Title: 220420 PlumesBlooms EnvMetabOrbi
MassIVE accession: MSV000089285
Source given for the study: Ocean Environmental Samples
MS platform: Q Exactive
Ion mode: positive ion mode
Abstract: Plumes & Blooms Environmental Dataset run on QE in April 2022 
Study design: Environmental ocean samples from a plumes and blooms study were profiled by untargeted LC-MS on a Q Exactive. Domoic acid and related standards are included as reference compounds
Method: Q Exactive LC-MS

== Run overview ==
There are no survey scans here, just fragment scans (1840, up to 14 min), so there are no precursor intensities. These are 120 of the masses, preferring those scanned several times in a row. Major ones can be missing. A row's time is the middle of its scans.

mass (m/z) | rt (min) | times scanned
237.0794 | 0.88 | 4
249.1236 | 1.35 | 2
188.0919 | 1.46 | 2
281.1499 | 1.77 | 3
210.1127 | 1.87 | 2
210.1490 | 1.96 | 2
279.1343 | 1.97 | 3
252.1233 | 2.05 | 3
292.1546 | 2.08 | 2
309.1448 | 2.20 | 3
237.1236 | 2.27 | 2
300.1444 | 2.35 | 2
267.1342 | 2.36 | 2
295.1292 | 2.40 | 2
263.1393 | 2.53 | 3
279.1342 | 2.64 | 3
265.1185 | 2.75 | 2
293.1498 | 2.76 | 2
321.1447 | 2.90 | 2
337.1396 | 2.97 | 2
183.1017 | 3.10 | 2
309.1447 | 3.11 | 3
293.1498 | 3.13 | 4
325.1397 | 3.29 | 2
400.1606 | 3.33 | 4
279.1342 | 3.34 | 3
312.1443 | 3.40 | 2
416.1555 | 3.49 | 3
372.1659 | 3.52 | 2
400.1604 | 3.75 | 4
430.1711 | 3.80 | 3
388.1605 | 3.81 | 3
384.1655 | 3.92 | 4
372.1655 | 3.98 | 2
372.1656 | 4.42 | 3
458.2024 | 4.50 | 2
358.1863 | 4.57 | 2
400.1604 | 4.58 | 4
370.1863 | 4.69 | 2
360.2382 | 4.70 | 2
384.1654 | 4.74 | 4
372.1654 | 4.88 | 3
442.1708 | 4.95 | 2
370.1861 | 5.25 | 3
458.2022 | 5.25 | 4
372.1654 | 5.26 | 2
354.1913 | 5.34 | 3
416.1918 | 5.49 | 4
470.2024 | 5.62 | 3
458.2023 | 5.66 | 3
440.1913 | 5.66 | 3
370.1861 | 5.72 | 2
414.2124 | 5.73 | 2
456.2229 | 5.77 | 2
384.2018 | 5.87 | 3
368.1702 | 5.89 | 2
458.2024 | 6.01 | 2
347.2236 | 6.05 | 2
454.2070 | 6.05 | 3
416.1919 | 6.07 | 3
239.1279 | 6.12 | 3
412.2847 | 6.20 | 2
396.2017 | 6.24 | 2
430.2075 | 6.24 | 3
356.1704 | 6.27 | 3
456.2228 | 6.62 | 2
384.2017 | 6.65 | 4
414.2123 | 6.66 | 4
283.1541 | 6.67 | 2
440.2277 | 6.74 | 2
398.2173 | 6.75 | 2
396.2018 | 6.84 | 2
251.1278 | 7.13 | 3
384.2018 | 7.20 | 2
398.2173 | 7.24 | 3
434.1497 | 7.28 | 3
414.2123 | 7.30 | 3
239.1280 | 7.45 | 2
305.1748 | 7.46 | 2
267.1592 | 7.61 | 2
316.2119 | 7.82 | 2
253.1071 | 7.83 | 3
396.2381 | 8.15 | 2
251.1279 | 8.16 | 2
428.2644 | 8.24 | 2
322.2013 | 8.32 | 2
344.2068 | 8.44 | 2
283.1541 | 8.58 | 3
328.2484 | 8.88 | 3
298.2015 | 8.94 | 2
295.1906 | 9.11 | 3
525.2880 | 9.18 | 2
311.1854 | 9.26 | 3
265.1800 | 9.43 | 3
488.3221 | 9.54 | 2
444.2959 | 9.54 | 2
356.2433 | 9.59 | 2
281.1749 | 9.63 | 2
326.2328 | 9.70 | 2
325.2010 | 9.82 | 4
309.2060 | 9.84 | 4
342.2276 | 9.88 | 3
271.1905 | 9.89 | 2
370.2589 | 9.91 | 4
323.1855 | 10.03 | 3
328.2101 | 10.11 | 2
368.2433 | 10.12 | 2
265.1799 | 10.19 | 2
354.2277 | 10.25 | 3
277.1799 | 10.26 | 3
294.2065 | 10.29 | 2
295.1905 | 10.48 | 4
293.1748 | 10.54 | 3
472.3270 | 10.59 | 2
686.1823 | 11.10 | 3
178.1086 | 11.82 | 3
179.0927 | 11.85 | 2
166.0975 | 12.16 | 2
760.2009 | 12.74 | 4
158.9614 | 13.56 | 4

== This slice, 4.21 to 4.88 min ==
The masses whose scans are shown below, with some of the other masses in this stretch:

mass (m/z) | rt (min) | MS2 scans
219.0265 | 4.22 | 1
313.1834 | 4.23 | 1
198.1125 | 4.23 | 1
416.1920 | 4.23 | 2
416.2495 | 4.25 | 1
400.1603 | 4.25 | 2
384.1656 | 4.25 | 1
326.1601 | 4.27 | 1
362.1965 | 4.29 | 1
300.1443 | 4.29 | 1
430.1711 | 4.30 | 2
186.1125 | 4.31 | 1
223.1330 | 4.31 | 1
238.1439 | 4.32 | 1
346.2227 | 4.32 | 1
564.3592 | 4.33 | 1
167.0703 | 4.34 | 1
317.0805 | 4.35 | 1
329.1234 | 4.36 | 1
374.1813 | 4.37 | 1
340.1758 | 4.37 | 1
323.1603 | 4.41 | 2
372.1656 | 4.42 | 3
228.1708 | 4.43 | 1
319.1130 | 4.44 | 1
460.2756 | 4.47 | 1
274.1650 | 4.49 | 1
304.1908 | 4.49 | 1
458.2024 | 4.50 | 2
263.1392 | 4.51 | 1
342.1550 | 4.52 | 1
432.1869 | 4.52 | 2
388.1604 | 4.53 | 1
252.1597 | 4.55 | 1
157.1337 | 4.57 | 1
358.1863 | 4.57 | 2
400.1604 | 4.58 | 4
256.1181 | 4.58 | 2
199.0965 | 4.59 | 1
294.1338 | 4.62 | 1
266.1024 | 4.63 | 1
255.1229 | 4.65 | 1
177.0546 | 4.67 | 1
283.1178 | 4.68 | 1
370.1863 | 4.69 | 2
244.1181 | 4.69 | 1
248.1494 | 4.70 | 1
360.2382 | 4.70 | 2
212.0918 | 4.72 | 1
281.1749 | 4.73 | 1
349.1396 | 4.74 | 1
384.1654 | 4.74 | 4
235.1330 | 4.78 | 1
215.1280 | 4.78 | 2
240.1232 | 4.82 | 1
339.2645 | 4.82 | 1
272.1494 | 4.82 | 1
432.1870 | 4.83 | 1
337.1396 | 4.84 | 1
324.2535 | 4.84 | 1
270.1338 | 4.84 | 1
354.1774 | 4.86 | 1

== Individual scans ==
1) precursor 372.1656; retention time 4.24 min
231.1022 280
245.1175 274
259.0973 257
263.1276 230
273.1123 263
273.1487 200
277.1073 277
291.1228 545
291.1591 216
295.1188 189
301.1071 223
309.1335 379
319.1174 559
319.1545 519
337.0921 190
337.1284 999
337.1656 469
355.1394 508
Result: C17H26NO8+; most likely C17H22O8 as [M+NH4]+. No structure assigned.
Fragment ions: m/z 355.1394 C17H23O8+ (NH3 lost); m/z 337.1284 C17H21O7+ (H2O + NH3 lost); m/z 319.1174 C17H19O6+ (2 H2O + NH3 lost); m/z 309.1335 C16H21O6+ (CH5NO2 lost); m/z 301.1071 C17H17O5+; m/z 295.1188 C15H19O6+ (C2H7NO2 lost); m/z 291.1228 C16H19O5+; m/z 277.1073 C15H17O5+; m/z 273.1123 C16H17O4+; m/z 263.1276 C15H19O4+; m/z 259.0973 C15H15O4+; m/z 245.1175 C15H17O3+; m/z 231.1022 C14H15O3+

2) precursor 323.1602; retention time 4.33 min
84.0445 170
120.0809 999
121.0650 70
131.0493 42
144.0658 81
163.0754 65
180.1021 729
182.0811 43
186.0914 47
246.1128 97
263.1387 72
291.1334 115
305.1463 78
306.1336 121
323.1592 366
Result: The ion is C16H23N2O5+.
Fragment ions: m/z 323.1592 C16H23N2O5+ precursor; m/z 306.1336 C16H20NO5+ (NH3 lost); m/z 291.1334 C15H19N2O4+ (CH4O lost); m/z 263.1387 C14H19N2O3+ (C2H4O2 lost); m/z 246.1128 C14H16NO3+ (C2H7NO2 lost); m/z 186.0914 C12H12NO+; m/z 182.0811 C9H12NO3+; m/z 180.1021 C10H14NO2+; m/z 163.0754 C10H11O2+; m/z 144.0658 C6H10NO3+; m/z 131.0493 C9H7O+; m/z 121.0650 C8H9O+; m/z 120.0809 C8H10N+; m/z 84.0445 C4H6NO+

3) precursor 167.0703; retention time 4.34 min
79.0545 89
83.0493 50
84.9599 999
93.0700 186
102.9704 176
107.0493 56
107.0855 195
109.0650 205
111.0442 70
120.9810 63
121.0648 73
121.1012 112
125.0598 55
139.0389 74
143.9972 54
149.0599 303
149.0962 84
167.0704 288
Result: C9H11O3+; most likely C9H10O3 as [M+H]+. No structure assigned.

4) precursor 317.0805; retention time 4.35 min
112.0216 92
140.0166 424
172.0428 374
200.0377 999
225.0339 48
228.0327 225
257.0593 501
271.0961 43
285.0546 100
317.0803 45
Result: C12H17N2O6S+; most likely C12H16N2O6S as [M+H]+. No structure assigned. Likely class: Carboxylic acids and derivatives.
Candidates for C12H16N2O6S [M+H]+, with the chance of each: COC(=O)CNC(=O)C1CSC2(C(=O)OC)CCC(=O)N12 (in silico) (0.11); other (0.89)
Fragment ions: m/z 317.0803 C12H17N2O6S+ precursor; m/z 285.0546 C11H13N2O5S+ (CH4O lost); m/z 257.0593 C10H13N2O4S+ (C2H4O2 lost); m/z 228.0327 C9H10NO4S+ (C3H7NO2 lost); m/z 225.0339 C9H9N2O3S+ (C3H8O3 lost); m/z 200.0377 C8H10NO3S+; m/z 172.0428 C7H10NO2S+; m/z 140.0166 C6H6NOS+; m/z 112.0216 C5H6NS+

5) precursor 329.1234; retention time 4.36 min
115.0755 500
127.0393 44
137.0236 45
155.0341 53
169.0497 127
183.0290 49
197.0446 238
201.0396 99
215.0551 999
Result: C15H21O8+; most likely C15H20O8 as [M+H]+. No structure assigned.
Fragment ions: m/z 215.0551 C9H11O6+; m/z 201.0396 C8H9O6+; m/z 197.0446 C9H9O5+; m/z 183.0290 C8H7O5+; m/z 169.0497 C8H9O4+; m/z 155.0341 C7H7O4+; m/z 137.0236 C7H5O3+; m/z 127.0393 C6H7O3+; m/z 115.0755 C6H11O2+

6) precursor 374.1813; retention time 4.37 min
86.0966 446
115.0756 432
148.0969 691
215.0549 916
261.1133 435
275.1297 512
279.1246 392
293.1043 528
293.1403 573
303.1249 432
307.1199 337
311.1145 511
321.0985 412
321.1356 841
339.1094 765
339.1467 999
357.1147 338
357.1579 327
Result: Tentative composition C17H28NO8+. Another ion of the same compound would help confirm this.

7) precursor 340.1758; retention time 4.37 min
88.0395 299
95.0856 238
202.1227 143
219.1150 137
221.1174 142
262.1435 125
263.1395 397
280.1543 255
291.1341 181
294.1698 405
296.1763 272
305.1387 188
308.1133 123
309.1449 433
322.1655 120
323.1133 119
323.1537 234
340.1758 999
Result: Tentative composition C17H26NO6+.
Fragment ions: m/z 340.1758 C17H26NO6+ precursor; m/z 322.1655 C17H24NO5+ (H2O lost); m/z 305.1387 C17H21O5+ (H2O + NH3 lost); m/z 294.1698 C16H24NO4+ (CH2O2 lost); m/z 280.1543 C15H22NO4+ (C2H4O2 lost); m/z 262.1435 C15H20NO3+ (C2H6O3 lost); m/z 221.1174 C13H17O3+; m/z 202.1227 C13H16NO+; m/z 95.0856 C7H11+; m/z 88.0395 C3H6NO2+

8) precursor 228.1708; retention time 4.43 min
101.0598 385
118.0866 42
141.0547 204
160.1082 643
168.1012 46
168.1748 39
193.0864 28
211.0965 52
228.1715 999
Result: C11H22N3O2+; most likely C11H21N3O2 as [M+H]+. No structure assigned. Likely class: Fatty Acyls.
Candidates for C11H21N3O2 [M+H]+, with the chance of each: COC(=O)CCCN(CC=C(C)C)C(=N)N (in silico) (0.14); other (0.86)
Fragment ions: m/z 228.1715 C11H22N3O2+ precursor; m/z 168.1012 C9H14NO2+ (C2H8N2 lost); m/z 160.1082 C6H14N3O2+ (C5H8 lost); m/z 118.0866 C5H12NO2+; m/z 101.0598 C5H9O2+

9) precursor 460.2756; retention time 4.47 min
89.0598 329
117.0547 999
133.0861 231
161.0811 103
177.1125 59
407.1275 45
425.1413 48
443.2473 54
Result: C19H42NO11+; most likely C19H38O11 as [M+NH4]+. No structure assigned.
Candidates for C19H38O11 [M+NH4]+, with the chance of each: COC(=O)COCCOCCOCCOCCOCCOCCOCCOCCO (0.23); O=C(O)CCOCCOCCOCCOCCOCCOCCOCCOCCO (0.07); other (0.70)
Fragment ions: m/z 177.1125 C8H17O4+; m/z 161.0811 C7H13O4+; m/z 133.0861 C6H13O3+; m/z 117.0547 C5H9O3+; m/z 89.0598 C4H9O2+

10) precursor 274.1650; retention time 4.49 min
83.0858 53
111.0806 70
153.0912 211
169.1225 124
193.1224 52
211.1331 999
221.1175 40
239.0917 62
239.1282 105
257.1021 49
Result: C13H24NO5+; most likely C13H20O5 as [M+NH4]+. No structure assigned.
Fragment ions: m/z 239.1282 C13H19O4+ (H2O + NH3 lost); m/z 221.1175 C13H17O3+ (2 H2O + NH3 lost); m/z 211.1331 C12H19O3+ (CH5NO2 lost); m/z 193.1224 C12H17O2+; m/z 169.1225 C10H17O2+; m/z 153.0912 C9H13O2+; m/z 111.0806 C7H11O+; m/z 83.0858 C6H11+

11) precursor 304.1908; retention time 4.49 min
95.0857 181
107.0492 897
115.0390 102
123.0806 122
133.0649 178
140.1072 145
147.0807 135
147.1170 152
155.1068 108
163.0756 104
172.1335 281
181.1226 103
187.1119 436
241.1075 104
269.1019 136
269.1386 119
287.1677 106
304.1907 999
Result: The ion is C18H26NO3+.
Fragment ions: m/z 304.1907 C18H26NO3+ precursor; m/z 187.1119 C13H15O+; m/z 181.1226 C11H17O2+; m/z 172.1335 C9H18NO2+; m/z 163.0756 C10H11O2+; m/z 155.1068 C9H15O2+; m/z 147.1170 C11H15+; m/z 147.0807 C10H11O+; m/z 140.1072 C8H14NO+; m/z 133.0649 C9H9O+; m/z 123.0806 C8H11O+; m/z 115.0390 C5H7O3+; m/z 107.0492 C7H7O+; m/z 95.0857 C7H11+

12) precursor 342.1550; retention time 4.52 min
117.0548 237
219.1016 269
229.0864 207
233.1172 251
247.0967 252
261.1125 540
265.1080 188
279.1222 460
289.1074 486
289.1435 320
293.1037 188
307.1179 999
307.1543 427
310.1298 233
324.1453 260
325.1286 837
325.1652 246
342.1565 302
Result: The ion is C16H24NO7+.
Fragment ions: m/z 342.1565 C16H24NO7+ precursor; m/z 325.1286 C16H21O7+ (NH3 lost); m/z 324.1453 C16H22NO6+ (H2O lost); m/z 307.1179 C16H19O6+ (H2O + NH3 lost); m/z 289.1074 C16H17O5+ (2 H2O + NH3 lost); m/z 279.1222 C15H19O5+ (CH5NO2 lost); m/z 265.1080 C14H17O5+ (C2H7NO2 lost); m/z 261.1125 C15H17O4+; m/z 247.0967 C14H15O4+; m/z 233.1172 C14H17O3+; m/z 229.0864 C14H13O3+; m/z 219.1016 C13H15O3+; m/z 117.0548 C5H9O3+

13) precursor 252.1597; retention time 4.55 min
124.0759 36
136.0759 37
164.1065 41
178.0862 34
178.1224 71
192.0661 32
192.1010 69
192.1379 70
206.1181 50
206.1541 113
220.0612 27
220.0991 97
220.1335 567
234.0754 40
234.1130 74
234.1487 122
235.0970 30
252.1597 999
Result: The ion is C14H22NO3+.
Fragment ions: m/z 252.1597 C14H22NO3+ precursor; m/z 234.1487 C14H20NO2+ (H2O lost); m/z 220.1335 C13H18NO2+ (CH4O lost); m/z 206.1541 C13H20NO+ (CH2O2 lost); m/z 206.1181 C12H16NO2+ (C2H6O lost); m/z 192.1379 C12H18NO+ (C2H4O2 lost); m/z 178.1224 C11H16NO+ (C3H6O2 lost); m/z 178.0862 C10H12NO2+ (C4H10O lost); m/z 164.1065 C10H14NO+ (C4H8O2 lost); m/z 136.0759 C8H10NO+; m/z 124.0759 C7H10NO+

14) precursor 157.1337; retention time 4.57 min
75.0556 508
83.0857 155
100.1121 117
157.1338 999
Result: Tentatively 1-cyclohexyl-3-methylurea, CNC(=O)NC1CCCCC1 (C8H16N2O, [M+H]+).
Candidates for C8H16N2O [M+H]+, with the chance of each: 1-cyclohexyl-3-methylurea, CNC(=O)NC1CCCCC1 (0.61); other (0.39)
Fragment ions: m/z 157.1338 C8H17N2O+ precursor; m/z 100.1121 C6H14N+ (C2H3NO lost); m/z 83.0857 C6H11+ (C2H6N2O lost); m/z 75.0556 C2H7N2O+ (C6H10 lost)

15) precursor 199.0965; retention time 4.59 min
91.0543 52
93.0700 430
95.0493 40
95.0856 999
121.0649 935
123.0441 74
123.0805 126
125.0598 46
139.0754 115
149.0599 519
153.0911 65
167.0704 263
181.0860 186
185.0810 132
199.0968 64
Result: C10H15O4+; most likely C10H14O4 as [M+H]+. No structure assigned.
Fragment ions: m/z 199.0968 C10H15O4+ precursor; m/z 185.0810 C9H13O4+ (CH2 lost); m/z 181.0860 C10H13O3+ (H2O lost); m/z 167.0704 C9H11O3+ (CH4O lost); m/z 153.0911 C9H13O2+ (CH2O2 lost); m/z 149.0599 C9H9O2+; m/z 139.0754 C8H11O2+ (C2H4O2 lost); m/z 125.0598 C7H9O2+ (C3H6O2 lost); m/z 123.0805 C8H11O+ (C2H4O3 lost); m/z 123.0441 C7H7O2+ (C3H8O2 lost); m/z 121.0649 C8H9O+ (C2H6O3 lost); m/z 95.0856 C7H11+; m/z 95.0493 C6H7O+; m/z 93.0700 C7H9+; m/z 91.0543 C7H7+

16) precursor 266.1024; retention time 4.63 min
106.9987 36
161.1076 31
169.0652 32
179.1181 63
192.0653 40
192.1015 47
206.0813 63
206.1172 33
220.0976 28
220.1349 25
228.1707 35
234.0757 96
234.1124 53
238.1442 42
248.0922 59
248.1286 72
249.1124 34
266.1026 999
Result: The ion is C13H16NO5+.
Fragment ions: m/z 266.1026 C13H16NO5+ precursor; m/z 248.0922 C13H14NO4+ (H2O lost); m/z 234.0757 C12H12NO4+ (CH4O lost); m/z 220.0976 C12H14NO3+ (CH2O2 lost); m/z 206.0813 C11H12NO3+ (C2H4O2 lost); m/z 192.1015 C11H14NO2+ (C2H2O3 lost); m/z 192.0653 C10H10NO3+ (C3H6O2 lost); m/z 169.0652 C12H9O+

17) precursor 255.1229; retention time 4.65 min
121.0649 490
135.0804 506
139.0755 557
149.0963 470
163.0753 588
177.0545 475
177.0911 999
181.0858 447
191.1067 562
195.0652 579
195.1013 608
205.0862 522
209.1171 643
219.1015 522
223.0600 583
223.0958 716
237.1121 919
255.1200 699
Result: Neutral losses: H2O to 237.1121, CH4O to 223.0958, CH2O2 to 209.1171, C2H4O2 to 195.1013. Fragments with one fitting formula: 149.0963 C10H13O+, 139.0755 C8H11O2+, 135.0804 C9H11O+, 121.0649 C8H9O+. No confident formula. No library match.

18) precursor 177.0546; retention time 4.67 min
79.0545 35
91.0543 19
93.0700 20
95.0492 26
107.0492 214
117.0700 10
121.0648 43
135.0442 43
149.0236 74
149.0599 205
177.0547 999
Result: The ion is C10H9O3+.
Fragment ions: m/z 177.0547 C10H9O3+ precursor; m/z 149.0599 C9H9O2+ (CO lost); m/z 149.0236 C8H5O3+ (C2H4 lost); m/z 135.0442 C8H7O2+ (C2H2O lost); m/z 121.0648 C8H9O+ (C2O2 lost); m/z 107.0492 C7H7O+ (C3H2O2 lost); m/z 95.0492 C6H7O+ (C4H2O2 lost); m/z 93.0700 C7H9+ (C3O3 lost); m/z 91.0543 C7H7+ (C3H2O3 lost); m/z 79.0545 C6H7+ (C4H2O3 lost)

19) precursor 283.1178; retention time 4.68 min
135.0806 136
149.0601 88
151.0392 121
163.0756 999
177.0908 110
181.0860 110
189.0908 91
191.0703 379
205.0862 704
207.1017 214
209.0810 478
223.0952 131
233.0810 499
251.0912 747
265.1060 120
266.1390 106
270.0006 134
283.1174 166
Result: The ion is C14H19O6+.
Fragment ions: m/z 283.1174 C14H19O6+ precursor; m/z 251.0912 C13H15O5+ (CH4O lost); m/z 233.0810 C13H13O4+; m/z 209.0810 C11H13O4+ (C3H6O2 lost); m/z 207.1017 C12H15O3+ (C2H4O3 lost); m/z 205.0862 C12H13O3+ (C2H6O3 lost); m/z 191.0703 C11H11O3+ (C3H8O3 lost); m/z 189.0908 C12H13O2+ (C2H6O4 lost); m/z 181.0860 C10H13O3+; m/z 177.0908 C11H13O2+; m/z 163.0756 C10H11O2+; m/z 151.0392 C8H7O3+; m/z 149.0601 C9H9O2+; m/z 135.0806 C9H11O+

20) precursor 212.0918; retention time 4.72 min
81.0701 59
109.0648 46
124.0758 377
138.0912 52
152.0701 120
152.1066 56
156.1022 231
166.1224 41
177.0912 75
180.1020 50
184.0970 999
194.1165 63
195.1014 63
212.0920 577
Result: The ion is C10H14NO4+.
Fragment ions: m/z 212.0920 C10H14NO4+ precursor; m/z 184.0970 C9H14NO3+ (CO lost); m/z 156.1022 C8H14NO2+ (C2O2 lost); m/z 152.0701 C8H10NO2+ (C2H4O2 lost); m/z 138.0912 C8H12NO+ (C2H2O3 lost); m/z 124.0758 C7H10NO+ (C3H4O3 lost); m/z 109.0648 C7H9O+; m/z 81.0701 C6H9+

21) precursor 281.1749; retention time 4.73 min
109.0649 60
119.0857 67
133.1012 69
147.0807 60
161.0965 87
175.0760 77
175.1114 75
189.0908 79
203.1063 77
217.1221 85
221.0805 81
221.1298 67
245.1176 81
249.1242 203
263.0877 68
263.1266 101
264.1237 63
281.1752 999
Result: Tentative composition C16H25O4+.

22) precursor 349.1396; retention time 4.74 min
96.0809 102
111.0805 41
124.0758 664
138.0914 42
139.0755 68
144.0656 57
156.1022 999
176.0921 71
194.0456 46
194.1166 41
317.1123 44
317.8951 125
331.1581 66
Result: Candidate ion formulas, none certain: C17H21N2O6+ 0.52. Top candidate: [M+H]+ of C17H20N2O6. Assuming C17H21N2O6+: fragment formulas: 194.0456 C9H8NO4+, 176.0921 C7H14NO4+, 156.1022 C8H14NO2+, 144.0656 C6H10NO3+, 139.0755 C8H11O2+, 138.0914 C8H12NO+, 124.0758 C7H10NO+, 111.0805 C7H11O+, 96.0809 C6H10N+. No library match.

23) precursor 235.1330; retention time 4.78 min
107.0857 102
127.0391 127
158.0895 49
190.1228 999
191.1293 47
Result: Tentative composition C14H19O3+. Another ion of the same compound would help confirm this. Much of the strong signal is not assigned to this ion.

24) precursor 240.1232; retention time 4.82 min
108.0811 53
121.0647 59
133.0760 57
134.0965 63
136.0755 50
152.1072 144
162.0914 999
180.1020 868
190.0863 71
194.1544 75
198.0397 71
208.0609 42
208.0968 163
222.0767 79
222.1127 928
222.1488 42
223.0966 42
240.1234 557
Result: The ion is C12H18NO4+.
Fragment ions: m/z 240.1234 C12H18NO4+ precursor; m/z 223.0966 C12H15O4+ (NH3 lost); m/z 222.1127 C12H16NO3+ (H2O lost); m/z 208.0968 C11H14NO3+ (CH4O lost); m/z 190.0863 C11H12NO2+; m/z 180.1020 C10H14NO2+ (C2H4O2 lost); m/z 162.0914 C10H12NO+ (C2H6O3 lost); m/z 152.1072 C9H14NO+ (C3H4O3 lost); m/z 136.0755 C8H10NO+; m/z 134.0965 C9H12N+; m/z 121.0647 C8H9O+; m/z 108.0811 C7H10N+

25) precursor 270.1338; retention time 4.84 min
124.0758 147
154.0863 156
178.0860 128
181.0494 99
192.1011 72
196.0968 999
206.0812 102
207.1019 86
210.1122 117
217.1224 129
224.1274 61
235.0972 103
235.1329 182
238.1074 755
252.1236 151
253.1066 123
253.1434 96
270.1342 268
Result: The ion is C13H20NO5+.
Fragment ions: m/z 270.1342 C13H20NO5+ precursor; m/z 253.1066 C13H17O5+ (NH3 lost); m/z 252.1236 C13H18NO4+ (H2O lost); m/z 238.1074 C12H16NO4+ (CH4O lost); m/z 235.0972 C13H15O4+ (H2O + NH3 lost); m/z 224.1274 C12H18NO3+ (CH2O2 lost); m/z 210.1122 C11H16NO3+ (C2H4O2 lost); m/z 207.1019 C12H15O3+ (CH5NO2 lost); m/z 206.0812 C11H12NO3+; m/z 196.0968 C10H14NO3+ (C3H6O2 lost); m/z 192.1011 C11H14NO2+ (C2H6O3 lost); m/z 181.0494 C9H9O4+ (C4H11NO lost); m/z 178.0860 C10H12NO2+ (C3H8O3 lost); m/z 154.0863 C8H12NO2+; m/z 124.0758 C7H10NO+

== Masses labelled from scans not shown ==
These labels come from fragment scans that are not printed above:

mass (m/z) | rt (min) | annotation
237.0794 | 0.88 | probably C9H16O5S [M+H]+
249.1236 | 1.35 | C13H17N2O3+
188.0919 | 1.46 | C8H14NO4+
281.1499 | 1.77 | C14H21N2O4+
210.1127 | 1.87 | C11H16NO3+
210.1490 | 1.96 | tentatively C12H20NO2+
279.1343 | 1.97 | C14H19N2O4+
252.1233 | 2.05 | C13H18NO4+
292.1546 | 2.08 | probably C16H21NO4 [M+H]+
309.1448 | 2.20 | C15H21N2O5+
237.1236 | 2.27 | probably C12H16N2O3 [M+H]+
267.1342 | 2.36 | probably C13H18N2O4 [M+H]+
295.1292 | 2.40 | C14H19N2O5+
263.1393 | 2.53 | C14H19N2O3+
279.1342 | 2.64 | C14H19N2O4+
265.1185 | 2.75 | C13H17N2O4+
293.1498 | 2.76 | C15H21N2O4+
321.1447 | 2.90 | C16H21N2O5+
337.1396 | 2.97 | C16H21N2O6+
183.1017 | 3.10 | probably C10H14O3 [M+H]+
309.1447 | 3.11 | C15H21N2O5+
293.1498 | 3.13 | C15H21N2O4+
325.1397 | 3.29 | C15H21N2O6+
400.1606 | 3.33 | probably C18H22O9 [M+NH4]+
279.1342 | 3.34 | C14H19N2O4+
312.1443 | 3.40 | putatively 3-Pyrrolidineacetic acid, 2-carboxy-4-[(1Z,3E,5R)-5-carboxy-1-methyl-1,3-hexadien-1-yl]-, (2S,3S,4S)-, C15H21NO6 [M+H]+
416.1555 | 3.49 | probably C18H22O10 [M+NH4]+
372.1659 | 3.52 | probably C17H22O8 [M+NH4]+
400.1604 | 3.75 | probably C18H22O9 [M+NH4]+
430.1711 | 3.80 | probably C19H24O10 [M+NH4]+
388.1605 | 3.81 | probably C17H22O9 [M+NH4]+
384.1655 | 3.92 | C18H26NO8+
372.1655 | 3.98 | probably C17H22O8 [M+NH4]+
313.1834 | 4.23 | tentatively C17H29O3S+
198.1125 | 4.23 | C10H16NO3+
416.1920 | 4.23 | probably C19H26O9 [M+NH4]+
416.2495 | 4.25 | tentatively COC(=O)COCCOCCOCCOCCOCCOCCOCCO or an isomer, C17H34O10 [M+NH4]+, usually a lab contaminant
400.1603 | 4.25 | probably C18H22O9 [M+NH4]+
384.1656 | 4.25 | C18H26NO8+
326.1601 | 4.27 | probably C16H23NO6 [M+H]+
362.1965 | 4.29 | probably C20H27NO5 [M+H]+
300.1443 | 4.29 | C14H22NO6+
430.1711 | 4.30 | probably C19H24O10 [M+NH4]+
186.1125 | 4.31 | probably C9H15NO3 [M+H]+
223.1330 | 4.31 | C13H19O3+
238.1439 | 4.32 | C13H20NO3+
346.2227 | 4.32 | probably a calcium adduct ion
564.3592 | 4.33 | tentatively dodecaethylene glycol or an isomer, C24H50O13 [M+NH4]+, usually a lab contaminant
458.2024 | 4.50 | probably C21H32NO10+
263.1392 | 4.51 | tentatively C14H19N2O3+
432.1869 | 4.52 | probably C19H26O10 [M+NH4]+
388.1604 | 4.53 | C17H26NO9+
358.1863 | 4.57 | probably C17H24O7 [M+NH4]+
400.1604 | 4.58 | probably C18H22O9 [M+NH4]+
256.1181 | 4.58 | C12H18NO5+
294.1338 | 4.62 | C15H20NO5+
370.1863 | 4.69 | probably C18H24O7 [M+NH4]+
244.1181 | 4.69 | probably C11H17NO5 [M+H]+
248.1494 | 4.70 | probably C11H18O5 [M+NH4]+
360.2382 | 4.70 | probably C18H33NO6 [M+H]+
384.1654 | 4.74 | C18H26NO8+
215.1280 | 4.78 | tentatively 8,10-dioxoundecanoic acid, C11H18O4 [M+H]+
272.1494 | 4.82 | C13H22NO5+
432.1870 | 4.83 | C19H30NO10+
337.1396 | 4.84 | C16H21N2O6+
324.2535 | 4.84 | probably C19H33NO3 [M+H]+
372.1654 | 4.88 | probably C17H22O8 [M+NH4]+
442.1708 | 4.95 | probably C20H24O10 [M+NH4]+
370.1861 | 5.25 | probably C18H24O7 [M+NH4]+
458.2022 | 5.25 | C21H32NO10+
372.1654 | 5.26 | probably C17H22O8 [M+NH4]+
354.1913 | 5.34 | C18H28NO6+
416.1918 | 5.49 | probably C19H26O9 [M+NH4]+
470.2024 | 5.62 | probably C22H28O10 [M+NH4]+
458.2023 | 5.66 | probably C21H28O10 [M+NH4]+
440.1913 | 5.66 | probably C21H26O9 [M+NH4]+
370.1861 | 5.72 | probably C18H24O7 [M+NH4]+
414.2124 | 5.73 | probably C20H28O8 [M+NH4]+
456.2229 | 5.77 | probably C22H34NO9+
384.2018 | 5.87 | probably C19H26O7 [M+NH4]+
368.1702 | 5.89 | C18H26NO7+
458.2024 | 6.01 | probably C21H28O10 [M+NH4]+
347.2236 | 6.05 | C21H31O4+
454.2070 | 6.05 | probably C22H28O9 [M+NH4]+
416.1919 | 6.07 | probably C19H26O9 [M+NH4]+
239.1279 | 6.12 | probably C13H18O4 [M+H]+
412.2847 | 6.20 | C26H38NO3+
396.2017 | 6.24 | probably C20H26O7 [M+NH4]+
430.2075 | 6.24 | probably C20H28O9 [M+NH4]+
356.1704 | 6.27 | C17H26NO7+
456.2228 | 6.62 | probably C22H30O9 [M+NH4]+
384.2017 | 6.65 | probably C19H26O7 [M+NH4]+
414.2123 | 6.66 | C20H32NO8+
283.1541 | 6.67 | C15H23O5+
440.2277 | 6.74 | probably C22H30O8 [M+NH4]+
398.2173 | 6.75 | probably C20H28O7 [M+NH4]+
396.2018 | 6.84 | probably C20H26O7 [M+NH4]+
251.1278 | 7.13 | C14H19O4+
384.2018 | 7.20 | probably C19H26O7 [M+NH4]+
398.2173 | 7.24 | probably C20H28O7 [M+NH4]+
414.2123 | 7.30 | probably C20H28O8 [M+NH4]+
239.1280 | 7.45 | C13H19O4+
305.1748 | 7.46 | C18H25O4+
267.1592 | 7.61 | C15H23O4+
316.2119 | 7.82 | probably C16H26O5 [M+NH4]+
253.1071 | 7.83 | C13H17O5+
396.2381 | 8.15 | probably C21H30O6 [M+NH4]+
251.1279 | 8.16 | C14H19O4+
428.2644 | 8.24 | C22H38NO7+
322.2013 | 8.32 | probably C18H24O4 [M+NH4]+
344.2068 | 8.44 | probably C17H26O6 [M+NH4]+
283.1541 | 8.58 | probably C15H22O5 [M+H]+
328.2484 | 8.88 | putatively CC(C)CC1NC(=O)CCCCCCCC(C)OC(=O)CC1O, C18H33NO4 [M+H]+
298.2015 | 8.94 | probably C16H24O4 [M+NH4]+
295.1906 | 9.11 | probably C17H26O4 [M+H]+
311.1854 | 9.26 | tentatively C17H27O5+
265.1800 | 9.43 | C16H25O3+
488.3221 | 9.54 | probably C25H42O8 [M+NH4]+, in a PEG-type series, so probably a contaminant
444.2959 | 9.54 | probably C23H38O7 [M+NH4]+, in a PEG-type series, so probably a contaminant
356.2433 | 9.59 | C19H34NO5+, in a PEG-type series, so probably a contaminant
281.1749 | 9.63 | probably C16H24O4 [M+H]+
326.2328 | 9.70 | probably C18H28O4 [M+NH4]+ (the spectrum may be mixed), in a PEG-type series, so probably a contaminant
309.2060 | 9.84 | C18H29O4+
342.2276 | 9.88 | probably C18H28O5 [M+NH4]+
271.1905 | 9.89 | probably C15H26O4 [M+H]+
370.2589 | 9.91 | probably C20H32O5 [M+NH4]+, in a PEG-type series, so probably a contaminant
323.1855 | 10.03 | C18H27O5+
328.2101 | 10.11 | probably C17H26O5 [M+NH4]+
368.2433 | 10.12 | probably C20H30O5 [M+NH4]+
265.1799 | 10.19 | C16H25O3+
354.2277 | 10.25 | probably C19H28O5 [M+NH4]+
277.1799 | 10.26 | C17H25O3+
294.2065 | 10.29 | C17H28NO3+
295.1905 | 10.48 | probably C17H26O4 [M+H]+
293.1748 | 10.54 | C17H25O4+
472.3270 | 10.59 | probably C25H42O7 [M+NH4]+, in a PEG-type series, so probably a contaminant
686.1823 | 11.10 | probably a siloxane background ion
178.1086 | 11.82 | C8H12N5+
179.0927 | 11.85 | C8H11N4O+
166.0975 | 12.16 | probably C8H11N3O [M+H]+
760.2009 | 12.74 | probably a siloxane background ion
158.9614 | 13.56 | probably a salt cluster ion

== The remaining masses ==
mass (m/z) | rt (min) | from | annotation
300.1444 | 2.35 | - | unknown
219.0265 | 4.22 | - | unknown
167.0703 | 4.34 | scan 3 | probably C9H10O3 [M+H]+
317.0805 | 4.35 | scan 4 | probably C12H16N2O6S [M+H]+
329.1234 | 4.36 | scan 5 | probably C15H20O8 [M+H]+
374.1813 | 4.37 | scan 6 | tentatively C17H28NO8+
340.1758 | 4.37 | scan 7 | tentatively C17H26NO6+
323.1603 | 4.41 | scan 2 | C16H23N2O5+
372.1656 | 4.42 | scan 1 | probably C17H22O8 [M+NH4]+
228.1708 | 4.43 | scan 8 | probably C11H21N3O2 [M+H]+
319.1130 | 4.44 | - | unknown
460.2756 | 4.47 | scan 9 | probably C19H38O11 [M+NH4]+, in a PEG-type series, so probably a contaminant
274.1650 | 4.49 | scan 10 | probably C13H20O5 [M+NH4]+
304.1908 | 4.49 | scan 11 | C18H26NO3+
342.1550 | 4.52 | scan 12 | C16H24NO7+
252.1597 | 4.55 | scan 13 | C14H22NO3+
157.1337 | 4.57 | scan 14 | tentatively 1-cyclohexyl-3-methylurea, C8H16N2O [M+H]+, usually a lab contaminant
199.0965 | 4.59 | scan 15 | probably C10H14O4 [M+H]+
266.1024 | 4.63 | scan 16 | C13H16NO5+
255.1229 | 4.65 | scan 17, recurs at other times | unknown (perhaps background, or a peak's tail)
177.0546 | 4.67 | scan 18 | C10H9O3+
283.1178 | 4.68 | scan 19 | C14H19O6+
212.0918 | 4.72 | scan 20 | C10H14NO4+
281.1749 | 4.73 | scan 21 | tentatively C16H25O4+
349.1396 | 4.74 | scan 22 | unknown
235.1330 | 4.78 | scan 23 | tentatively C14H19O3+ (the spectrum may be mixed)
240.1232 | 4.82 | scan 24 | C12H18NO4+
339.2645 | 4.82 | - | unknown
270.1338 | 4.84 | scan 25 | C13H20NO5+
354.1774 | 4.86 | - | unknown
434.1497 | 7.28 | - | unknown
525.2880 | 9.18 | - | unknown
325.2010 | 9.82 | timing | probably [M+H]+ of the molecule that gives 342.2276 (C18H28O5)

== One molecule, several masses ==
- At 9.88 min, 2 masses probably come from one molecule, C18H28O5: 342.2276 [M+NH4]+ and 325.2010 [M+H]+.